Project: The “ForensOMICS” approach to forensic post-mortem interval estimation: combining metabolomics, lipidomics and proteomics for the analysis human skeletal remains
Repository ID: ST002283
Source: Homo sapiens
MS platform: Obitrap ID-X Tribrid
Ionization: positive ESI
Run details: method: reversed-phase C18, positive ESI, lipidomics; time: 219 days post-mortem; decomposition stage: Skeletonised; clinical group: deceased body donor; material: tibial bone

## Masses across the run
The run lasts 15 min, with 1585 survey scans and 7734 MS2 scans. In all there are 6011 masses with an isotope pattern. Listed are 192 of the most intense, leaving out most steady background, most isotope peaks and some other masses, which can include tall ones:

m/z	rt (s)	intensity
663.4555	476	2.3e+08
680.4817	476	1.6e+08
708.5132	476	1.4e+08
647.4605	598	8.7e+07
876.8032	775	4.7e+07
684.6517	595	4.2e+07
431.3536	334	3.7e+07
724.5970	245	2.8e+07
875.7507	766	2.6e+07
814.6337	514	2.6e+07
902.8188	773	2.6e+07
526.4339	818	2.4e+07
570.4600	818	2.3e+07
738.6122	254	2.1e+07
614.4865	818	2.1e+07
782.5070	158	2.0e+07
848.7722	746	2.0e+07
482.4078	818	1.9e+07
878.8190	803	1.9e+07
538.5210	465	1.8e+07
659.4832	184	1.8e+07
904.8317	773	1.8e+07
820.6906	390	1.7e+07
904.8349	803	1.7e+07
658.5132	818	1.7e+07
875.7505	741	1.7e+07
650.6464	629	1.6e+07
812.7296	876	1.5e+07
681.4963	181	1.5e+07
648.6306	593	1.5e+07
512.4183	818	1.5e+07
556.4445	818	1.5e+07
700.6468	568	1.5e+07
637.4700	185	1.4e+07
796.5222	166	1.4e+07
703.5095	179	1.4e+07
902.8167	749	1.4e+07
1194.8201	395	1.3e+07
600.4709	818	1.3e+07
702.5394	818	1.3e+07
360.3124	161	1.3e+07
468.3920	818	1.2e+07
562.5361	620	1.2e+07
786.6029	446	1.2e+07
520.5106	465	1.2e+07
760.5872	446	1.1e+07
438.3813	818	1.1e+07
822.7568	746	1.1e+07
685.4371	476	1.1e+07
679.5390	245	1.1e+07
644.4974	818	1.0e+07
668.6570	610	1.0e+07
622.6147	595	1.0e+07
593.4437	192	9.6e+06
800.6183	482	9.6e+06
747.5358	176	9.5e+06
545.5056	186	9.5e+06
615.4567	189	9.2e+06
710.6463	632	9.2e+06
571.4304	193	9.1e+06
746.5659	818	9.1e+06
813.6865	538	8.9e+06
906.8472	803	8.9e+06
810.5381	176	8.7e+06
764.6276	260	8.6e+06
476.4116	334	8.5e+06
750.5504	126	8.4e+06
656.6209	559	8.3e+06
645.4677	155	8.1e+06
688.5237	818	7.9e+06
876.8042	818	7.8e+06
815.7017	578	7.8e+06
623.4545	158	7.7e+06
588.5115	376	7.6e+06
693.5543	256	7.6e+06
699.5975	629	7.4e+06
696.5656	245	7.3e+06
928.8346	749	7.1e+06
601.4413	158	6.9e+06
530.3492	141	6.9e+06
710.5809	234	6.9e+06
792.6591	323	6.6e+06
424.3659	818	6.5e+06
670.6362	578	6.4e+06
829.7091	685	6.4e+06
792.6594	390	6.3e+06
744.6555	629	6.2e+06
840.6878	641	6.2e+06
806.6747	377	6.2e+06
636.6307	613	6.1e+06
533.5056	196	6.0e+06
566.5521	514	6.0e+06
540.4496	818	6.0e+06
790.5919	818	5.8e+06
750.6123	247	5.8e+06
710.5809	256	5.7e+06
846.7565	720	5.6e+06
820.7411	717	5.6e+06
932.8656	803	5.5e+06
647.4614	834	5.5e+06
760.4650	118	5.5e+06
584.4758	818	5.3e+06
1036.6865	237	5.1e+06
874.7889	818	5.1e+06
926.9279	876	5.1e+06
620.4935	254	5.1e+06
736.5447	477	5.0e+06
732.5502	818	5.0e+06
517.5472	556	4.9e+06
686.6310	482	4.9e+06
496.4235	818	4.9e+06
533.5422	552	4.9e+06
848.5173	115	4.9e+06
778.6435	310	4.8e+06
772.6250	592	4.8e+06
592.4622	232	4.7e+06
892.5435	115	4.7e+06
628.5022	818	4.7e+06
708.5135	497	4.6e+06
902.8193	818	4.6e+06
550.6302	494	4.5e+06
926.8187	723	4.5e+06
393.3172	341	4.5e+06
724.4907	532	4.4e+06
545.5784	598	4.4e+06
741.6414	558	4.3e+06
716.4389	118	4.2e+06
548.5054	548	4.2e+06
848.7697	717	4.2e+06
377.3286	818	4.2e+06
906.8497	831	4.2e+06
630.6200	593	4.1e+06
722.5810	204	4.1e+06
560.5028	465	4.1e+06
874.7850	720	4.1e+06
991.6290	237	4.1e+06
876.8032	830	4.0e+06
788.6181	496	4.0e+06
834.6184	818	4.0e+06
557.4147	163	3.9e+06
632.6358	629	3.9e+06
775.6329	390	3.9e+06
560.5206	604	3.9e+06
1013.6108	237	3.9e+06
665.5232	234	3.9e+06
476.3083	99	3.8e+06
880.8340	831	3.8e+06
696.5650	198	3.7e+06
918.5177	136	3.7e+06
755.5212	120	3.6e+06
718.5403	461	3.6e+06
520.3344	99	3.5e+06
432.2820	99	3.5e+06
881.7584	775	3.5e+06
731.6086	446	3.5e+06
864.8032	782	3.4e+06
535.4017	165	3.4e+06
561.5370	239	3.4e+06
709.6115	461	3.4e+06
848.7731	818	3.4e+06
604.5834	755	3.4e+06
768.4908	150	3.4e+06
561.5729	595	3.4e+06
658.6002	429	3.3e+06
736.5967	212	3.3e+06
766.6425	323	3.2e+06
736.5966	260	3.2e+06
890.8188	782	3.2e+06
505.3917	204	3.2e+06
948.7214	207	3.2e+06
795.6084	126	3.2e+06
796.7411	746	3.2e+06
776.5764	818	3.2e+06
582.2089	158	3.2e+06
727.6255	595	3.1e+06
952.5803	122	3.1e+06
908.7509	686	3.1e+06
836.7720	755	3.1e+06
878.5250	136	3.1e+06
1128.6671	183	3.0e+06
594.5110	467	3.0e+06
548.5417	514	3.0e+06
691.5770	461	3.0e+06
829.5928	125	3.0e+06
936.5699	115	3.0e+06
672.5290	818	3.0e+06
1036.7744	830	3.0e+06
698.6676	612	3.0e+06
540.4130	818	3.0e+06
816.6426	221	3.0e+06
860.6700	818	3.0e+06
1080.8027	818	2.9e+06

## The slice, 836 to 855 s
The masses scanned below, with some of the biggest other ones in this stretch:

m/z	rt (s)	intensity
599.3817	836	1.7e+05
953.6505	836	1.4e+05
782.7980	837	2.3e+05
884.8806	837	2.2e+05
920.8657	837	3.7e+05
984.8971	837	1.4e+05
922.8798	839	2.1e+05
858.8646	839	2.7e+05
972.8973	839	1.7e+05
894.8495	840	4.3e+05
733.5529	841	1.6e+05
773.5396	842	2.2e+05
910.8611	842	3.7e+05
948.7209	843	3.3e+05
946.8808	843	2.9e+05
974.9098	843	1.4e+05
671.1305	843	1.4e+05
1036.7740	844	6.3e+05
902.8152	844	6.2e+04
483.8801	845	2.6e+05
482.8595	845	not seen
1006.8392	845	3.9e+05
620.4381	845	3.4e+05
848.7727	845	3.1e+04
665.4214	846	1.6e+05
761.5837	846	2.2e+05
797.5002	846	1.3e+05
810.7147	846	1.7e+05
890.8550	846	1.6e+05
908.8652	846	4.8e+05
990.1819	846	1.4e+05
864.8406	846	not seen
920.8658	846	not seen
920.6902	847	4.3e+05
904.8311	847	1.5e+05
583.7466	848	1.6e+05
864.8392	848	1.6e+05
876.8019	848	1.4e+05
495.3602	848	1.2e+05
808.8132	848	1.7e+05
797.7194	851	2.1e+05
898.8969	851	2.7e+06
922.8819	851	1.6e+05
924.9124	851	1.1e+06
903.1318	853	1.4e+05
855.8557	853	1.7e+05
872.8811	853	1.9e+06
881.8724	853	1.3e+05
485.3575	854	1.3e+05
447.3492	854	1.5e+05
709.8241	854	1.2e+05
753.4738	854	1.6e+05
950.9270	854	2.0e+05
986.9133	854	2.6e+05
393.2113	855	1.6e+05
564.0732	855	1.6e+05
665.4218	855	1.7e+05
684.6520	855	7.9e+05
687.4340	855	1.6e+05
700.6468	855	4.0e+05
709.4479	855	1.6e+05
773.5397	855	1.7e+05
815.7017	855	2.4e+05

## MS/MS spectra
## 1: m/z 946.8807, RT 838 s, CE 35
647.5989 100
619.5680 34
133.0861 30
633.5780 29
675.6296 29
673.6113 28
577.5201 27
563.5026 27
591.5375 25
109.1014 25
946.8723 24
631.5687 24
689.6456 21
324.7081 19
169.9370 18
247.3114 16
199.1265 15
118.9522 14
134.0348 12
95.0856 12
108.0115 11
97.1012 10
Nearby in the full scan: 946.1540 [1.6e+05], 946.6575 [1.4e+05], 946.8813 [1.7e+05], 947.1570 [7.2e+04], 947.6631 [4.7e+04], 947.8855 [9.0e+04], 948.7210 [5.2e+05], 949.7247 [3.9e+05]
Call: Ion formula probably C60H116NO6+.
Annotated peaks:
- m/z 946.8723 precursor
- m/z 689.6456 C45H85O4+
- m/z 675.6296 C44H83O4+
- m/z 673.6113 C44H81O4+
- m/z 647.5989 C42H79O4+
- m/z 631.5687 C41H75O4+
- m/z 619.5680 C40H75O4+
- m/z 577.5201 C37H69O4+
- m/z 563.5026 C36H67O4+
- m/z 109.1014 C8H13+
- m/z 97.1012 C7H13+
- m/z 95.0856 C7H11+

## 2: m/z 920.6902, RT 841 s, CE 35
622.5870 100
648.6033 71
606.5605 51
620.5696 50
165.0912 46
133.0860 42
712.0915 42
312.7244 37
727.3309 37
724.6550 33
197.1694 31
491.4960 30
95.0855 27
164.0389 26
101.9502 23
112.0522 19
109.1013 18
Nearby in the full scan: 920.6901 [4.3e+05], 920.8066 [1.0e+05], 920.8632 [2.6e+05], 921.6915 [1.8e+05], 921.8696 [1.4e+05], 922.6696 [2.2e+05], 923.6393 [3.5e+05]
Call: Low-mass fragments fit 109.1013 C8H13+, 95.0855 C7H11+.

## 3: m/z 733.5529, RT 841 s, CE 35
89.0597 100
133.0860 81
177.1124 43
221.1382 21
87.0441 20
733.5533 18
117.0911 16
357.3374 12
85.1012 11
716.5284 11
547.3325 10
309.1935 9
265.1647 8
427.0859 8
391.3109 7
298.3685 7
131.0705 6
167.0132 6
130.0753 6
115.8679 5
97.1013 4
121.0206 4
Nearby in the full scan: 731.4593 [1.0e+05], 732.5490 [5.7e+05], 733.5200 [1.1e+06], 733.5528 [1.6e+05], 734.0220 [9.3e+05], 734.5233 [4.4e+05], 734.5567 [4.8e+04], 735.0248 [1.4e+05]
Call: Low-mass fragments fit 131.0705 C6H11O3+, 117.0911 C6H13O2+, 89.0597 C4H9O2+, 87.0441 C4H7O2+, 85.1012 C6H13+. Possible markers: 89.0597 (polyethylene glycol unit). The spectrum may be mixed.

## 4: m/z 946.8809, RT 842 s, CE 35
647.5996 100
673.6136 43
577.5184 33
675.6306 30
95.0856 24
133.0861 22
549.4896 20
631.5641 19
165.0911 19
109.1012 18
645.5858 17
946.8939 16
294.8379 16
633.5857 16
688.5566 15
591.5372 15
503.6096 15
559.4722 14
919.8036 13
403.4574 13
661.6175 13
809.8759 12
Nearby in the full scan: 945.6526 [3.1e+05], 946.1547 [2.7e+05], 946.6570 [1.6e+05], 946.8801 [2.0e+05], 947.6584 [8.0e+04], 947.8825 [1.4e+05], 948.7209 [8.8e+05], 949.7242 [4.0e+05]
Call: The ion is C60H116NO6+. Confidence 0.94.
Annotated peaks:
- m/z 675.6306 C44H83O4+
- m/z 673.6136 C44H81O4+
- m/z 647.5996 C42H79O4+
- m/z 591.5372 C38H71O4+
- m/z 577.5184 C37H69O4+
- m/z 549.4896 C35H65O4+
- m/z 165.0911 C10H13O2+
- m/z 109.1012 C8H13+
- m/z 95.0856 C7H11+

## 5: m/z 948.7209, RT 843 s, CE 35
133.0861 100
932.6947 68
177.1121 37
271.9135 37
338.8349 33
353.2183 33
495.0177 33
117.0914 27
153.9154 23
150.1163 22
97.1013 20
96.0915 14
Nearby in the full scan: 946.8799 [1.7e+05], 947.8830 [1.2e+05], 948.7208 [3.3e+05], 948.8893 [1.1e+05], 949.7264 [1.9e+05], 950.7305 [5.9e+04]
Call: Ion formula probably C48H102NO16+. A better scan would help confirm this.

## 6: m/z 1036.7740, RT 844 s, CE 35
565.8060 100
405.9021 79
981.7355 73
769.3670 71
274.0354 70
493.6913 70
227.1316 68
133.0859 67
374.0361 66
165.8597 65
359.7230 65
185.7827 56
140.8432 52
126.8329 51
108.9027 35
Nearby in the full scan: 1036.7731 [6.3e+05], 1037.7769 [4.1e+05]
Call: Ion formula probably C52H110NO18+. A better scan would help confirm this. Some main peaks are unassigned, so the spectrum may be mixed.

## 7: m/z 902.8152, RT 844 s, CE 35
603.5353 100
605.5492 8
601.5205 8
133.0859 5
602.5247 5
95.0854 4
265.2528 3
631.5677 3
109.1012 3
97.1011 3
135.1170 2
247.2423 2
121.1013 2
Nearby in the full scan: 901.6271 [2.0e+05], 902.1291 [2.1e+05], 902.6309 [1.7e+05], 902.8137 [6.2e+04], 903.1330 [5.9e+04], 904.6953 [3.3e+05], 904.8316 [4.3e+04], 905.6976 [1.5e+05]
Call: C57H108NO6+; most likely C57H104O6 as [M+NH4]+. No structure assigned. Confidence 0.96.
Annotated peaks:
- m/z 605.5492 C39H73O4+
- m/z 603.5353 C39H71O4+
- m/z 601.5205 C39H69O4+
- m/z 95.0854 C7H11+

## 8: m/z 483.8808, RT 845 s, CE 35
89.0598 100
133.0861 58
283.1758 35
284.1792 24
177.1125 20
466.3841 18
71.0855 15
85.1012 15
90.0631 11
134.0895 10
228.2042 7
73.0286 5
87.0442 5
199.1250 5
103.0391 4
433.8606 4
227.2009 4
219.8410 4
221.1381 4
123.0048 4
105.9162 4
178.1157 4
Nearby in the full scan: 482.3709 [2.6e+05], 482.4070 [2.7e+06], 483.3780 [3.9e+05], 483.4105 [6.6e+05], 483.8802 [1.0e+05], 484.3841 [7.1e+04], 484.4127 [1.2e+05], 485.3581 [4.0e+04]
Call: Low-mass fragments fit 89.0598 C4H9O2+, 87.0442 C4H7O2+, 85.1012 C6H13+, 73.0286 C3H5O2+, 71.0855 C5H11+. Possible markers: 89.0598 (polyethylene glycol unit). The spectrum may be mixed.

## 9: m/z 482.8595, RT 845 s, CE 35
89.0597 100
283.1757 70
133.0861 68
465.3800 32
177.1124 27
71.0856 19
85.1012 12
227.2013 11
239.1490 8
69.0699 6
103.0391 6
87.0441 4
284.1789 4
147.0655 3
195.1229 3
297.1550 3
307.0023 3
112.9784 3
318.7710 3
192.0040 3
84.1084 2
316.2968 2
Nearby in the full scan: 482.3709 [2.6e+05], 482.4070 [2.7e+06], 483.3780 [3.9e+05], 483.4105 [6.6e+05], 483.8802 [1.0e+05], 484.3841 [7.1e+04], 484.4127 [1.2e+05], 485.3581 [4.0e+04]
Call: Low-mass fragments fit 103.0391 C4H7O3+, 89.0597 C4H9O2+, 85.1012 C6H13+, 71.0856 C5H11+, 69.0699 C5H9+. Possible markers: 89.0597 (polyethylene glycol unit).

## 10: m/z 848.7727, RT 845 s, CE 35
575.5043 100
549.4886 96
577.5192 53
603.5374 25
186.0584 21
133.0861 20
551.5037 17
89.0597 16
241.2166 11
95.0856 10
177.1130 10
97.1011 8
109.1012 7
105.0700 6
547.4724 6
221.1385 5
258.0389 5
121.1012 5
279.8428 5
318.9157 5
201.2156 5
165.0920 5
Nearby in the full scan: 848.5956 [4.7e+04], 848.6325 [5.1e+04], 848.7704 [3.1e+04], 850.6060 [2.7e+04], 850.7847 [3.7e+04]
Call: Ion formula probably C53H102NO6+.
Annotated peaks:
- m/z 603.5374 C39H71O4+
- m/z 577.5192 C37H69O4+
- m/z 575.5043 C37H67O4+
- m/z 551.5037 C35H67O4+
- m/z 549.4886 C35H65O4+
- m/z 547.4724 C35H63O4+
- m/z 241.2166 C15H29O2+
- m/z 165.0920 C10H13O2+
- m/z 121.1012 C9H13+
- m/z 109.1012 C8H13+
- m/z 105.0700 C8H9+
- m/z 97.1011 C7H13+
- m/z 95.0856 C7H11+

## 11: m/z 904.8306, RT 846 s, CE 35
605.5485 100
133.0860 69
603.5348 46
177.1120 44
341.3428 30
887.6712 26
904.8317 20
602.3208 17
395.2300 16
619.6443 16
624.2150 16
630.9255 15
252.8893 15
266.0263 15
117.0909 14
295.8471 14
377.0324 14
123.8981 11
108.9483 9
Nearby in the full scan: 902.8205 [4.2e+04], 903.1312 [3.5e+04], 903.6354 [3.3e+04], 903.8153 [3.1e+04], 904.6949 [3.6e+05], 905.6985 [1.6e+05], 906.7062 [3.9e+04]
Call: Low-mass fragments fit 117.0909 C6H13O2+.

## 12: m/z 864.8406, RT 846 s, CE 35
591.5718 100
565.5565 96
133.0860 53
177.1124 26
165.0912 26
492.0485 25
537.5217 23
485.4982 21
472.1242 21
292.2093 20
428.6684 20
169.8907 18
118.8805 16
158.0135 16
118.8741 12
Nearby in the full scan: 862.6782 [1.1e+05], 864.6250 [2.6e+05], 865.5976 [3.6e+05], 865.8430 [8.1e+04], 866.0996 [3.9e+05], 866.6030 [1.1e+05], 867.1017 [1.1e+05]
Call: Ion formula probably C55H110NO5+.
Annotated peaks:
- m/z 591.5718 C39H75O3+
- m/z 565.5565 C37H73O3+
- m/z 165.0912 C10H13O2+

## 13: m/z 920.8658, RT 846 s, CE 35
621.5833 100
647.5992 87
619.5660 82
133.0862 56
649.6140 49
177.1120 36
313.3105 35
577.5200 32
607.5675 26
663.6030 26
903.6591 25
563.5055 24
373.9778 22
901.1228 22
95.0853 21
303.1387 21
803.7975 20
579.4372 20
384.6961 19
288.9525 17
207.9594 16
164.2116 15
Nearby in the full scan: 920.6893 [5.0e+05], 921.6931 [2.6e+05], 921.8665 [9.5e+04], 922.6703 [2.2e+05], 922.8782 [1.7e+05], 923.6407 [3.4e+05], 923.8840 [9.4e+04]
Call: Lipid: TG 55:1 (C58H110O6, [M+NH4]+).
Annotated peaks:
- m/z 649.6140 C42H81O4+
- m/z 647.5992 C42H79O4+
- m/z 621.5833 C40H77O4+
- m/z 619.5660 C40H75O4+
- m/z 607.5675 C39H75O4+
- m/z 577.5200 C37H69O4+
- m/z 563.5055 C36H67O4+
- m/z 313.3105 C20H41O2+
- m/z 95.0853 C7H11+

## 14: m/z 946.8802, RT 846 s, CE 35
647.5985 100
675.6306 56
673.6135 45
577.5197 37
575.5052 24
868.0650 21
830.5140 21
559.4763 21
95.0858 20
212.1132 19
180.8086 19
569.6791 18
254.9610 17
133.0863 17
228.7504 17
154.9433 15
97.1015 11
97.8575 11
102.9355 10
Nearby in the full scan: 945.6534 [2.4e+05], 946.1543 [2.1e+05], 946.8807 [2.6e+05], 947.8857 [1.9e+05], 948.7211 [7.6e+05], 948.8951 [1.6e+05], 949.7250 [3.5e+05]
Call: Level 3: TG 57:2 | C60H112O6 | [M+NH4]+.
Annotated peaks:
- m/z 675.6306 C44H83O4+
- m/z 673.6135 C44H81O4+
- m/z 647.5985 C42H79O4+
- m/z 577.5197 C37H69O4+
- m/z 575.5052 C37H67O4+
- m/z 212.1132 C7H18NO6+
- m/z 97.1015 C7H13+
- m/z 95.0858 C7H11+

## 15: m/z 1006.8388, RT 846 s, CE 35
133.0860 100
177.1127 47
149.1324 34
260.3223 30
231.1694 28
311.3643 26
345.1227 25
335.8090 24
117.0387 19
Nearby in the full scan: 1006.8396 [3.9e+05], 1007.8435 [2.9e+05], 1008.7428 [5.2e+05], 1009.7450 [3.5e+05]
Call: Low-mass fragments fit 149.1324 C11H17+.

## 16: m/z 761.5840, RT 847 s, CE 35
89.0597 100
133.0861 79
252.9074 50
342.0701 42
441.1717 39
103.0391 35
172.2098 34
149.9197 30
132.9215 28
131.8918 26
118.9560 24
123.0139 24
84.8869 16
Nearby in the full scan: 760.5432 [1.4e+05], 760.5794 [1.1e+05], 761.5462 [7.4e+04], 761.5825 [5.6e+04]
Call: Low-mass fragments fit 103.0391 C4H7O3+, 89.0597 C4H9O2+. Possible markers: 89.0597 (polyethylene glycol unit). The spectrum may be mixed.

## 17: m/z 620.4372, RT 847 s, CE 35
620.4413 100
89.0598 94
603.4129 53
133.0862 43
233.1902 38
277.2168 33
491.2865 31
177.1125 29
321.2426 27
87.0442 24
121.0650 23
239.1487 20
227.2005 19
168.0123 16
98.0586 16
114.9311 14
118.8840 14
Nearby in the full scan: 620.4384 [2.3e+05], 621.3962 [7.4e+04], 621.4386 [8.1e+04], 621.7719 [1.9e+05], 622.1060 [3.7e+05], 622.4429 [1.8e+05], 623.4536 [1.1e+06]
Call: Low-mass fragments fit 121.0650 C8H9O+, 89.0598 C4H9O2+, 87.0442 C4H7O2+. Possible markers: 89.0598 (polyethylene glycol unit).

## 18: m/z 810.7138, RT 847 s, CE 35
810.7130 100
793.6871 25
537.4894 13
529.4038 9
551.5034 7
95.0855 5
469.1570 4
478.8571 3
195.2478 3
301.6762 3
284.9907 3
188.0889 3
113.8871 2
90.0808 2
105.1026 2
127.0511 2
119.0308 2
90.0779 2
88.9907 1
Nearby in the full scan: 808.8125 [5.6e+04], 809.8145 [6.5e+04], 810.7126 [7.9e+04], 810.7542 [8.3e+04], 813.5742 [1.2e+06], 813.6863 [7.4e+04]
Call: Precursor loses NH3 to 793.6871. Low-mass fragments fit 105.1026 C4H13N2O+, 95.0855 C7H11+. The spectrum may be mixed.

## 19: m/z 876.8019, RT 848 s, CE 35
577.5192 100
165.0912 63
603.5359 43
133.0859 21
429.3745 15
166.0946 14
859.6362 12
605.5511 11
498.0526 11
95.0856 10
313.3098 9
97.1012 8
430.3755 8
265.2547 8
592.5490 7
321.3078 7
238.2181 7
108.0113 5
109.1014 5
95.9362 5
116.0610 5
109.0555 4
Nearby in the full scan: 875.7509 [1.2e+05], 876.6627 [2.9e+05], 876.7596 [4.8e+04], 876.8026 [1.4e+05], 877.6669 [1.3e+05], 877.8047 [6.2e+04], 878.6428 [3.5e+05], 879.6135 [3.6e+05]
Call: C55H106NO6+; most likely C55H102O6 as [M+NH4]+. No structure assigned. Confidence 0.96. Likely class: Glycerolipids.
Annotated peaks:
- m/z 605.5511 C39H73O4+
- m/z 603.5359 C39H71O4+
- m/z 577.5192 C37H69O4+
- m/z 429.3745 C29H49O2+
- m/z 313.3098 C20H41O2+
- m/z 165.0912 C10H13O2+
- m/z 109.1014 C8H13+
- m/z 97.1012 C7H13+
- m/z 95.0856 C7H11+

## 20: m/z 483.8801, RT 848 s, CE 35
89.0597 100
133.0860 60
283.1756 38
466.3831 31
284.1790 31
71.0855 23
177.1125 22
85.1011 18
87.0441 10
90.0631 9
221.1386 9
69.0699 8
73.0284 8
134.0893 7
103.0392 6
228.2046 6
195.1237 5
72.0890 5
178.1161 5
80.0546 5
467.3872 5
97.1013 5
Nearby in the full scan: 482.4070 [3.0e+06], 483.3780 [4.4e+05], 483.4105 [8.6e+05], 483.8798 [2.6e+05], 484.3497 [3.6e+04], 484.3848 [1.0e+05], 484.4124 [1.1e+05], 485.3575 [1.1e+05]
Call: Low-mass fragments fit 103.0392 C4H7O3+, 89.0597 C4H9O2+, 87.0441 C4H7O2+, 85.1011 C6H13+, 73.0284 C3H5O2+, 71.0855 C5H11+, 69.0699 C5H9+. Possible markers: 89.0597 (polyethylene glycol unit). The spectrum may be mixed.

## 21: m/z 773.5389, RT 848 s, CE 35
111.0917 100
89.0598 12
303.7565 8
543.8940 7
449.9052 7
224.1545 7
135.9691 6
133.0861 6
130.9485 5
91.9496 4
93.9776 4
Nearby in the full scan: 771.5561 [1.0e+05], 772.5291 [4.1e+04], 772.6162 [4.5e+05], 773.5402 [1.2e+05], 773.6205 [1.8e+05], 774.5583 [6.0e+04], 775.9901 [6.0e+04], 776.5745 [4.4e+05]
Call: Low-mass fragments fit 111.0917 C6H11N2+, 89.0598 C4H9O2+. The spectrum may be mixed.

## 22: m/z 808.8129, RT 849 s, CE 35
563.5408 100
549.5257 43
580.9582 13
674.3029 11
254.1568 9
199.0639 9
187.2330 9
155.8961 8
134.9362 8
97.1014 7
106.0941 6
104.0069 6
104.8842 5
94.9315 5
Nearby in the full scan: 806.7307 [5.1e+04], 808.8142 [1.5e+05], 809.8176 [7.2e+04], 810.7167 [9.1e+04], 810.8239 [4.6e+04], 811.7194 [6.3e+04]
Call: Ion formula probably C52H106NO4+. A better scan would help confirm this. Some main peaks are unassigned, so the spectrum may be mixed.

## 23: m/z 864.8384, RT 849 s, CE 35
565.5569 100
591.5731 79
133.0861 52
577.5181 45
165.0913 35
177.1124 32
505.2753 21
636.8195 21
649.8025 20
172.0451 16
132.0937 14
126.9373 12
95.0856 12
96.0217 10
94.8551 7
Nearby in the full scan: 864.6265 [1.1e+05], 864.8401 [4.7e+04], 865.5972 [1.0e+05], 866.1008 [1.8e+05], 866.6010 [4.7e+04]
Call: Ion formula probably C55H110NO5+.
Annotated peaks:
- m/z 591.5731 C39H75O3+
- m/z 565.5569 C37H73O3+
- m/z 165.0913 C10H13O2+
- m/z 132.0937 C10H12+•
- m/z 96.0217 C5H4O2+•
- m/z 95.0856 C7H11+

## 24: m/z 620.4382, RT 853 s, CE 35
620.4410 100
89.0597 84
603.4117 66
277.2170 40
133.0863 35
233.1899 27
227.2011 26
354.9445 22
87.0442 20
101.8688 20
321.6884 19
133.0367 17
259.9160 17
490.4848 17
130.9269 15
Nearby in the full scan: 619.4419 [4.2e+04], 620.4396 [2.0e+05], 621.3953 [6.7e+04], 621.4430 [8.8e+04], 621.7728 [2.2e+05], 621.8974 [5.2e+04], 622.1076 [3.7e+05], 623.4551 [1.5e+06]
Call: The ion is C32H62NO10+. Confidence 0.97.
Annotated peaks:
- m/z 620.4410 precursor
- m/z 603.4117 C32H59O10+ loss of NH3
- m/z 277.2170 C18H29O2+
- m/z 233.1899 C16H25O+
- m/z 227.2011 C14H27O2+
- m/z 89.0597 C4H9O2+
- m/z 87.0442 C4H7O2+

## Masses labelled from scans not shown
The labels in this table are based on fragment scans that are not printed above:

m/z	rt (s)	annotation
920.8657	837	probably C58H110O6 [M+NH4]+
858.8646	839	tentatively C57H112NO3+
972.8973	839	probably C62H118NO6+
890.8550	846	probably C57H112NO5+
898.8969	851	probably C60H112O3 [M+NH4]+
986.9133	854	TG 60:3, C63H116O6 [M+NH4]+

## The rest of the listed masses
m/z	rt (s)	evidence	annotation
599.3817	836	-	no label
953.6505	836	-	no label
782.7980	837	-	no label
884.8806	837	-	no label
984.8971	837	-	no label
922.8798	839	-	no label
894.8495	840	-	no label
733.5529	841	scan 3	no label
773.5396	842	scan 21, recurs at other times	no label (perhaps background, or a peak's tail)
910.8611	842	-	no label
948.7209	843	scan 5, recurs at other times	tentatively C48H102NO16+ (perhaps background, or a peak's tail)
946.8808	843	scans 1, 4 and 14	TG 57:2, C60H112O6 [M+NH4]+
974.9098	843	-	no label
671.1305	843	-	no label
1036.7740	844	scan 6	tentatively C52H110NO18+ (the spectrum may be mixed)
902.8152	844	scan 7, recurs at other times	probably C57H104O6 [M+NH4]+ (perhaps background, or a peak's tail)
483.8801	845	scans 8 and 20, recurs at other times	no label (perhaps background, or a peak's tail)
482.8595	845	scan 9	no label
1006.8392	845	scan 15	no label
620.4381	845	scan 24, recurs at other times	C32H62NO10+ (perhaps background, or a peak's tail)
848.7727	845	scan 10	tentatively C53H102NO6+
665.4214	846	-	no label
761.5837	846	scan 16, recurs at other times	no label (perhaps background, or a peak's tail)
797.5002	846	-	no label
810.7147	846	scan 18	no label
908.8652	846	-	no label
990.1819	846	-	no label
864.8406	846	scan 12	tentatively C55H110NO5+ (not in the survey scan, so doubtful)
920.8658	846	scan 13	TG 55:1, C58H110O6 [M+NH4]+ (not in the survey scan, so doubtful)
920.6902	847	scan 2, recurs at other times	no label (perhaps background, or a peak's tail)
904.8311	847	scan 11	no label
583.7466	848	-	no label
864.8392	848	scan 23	tentatively C55H110NO5+
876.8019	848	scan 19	probably C55H102O6 [M+NH4]+
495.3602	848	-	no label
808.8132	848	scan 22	tentatively C52H106NO4+ (the spectrum may be mixed)
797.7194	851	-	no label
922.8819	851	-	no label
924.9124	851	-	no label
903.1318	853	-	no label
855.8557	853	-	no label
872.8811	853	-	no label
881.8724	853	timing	probably [M+H]+ of the molecule that gives 898.8969 (C60H112O3)
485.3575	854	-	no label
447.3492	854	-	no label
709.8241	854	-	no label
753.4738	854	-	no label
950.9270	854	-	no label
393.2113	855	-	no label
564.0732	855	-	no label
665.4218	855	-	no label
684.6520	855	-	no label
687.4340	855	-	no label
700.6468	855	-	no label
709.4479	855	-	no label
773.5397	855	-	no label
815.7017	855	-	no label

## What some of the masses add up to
- At 851 s, 2 masses probably come from one molecule, C60H112O3: 898.8969 [M+NH4]+ and 881.8724 [M+H]+.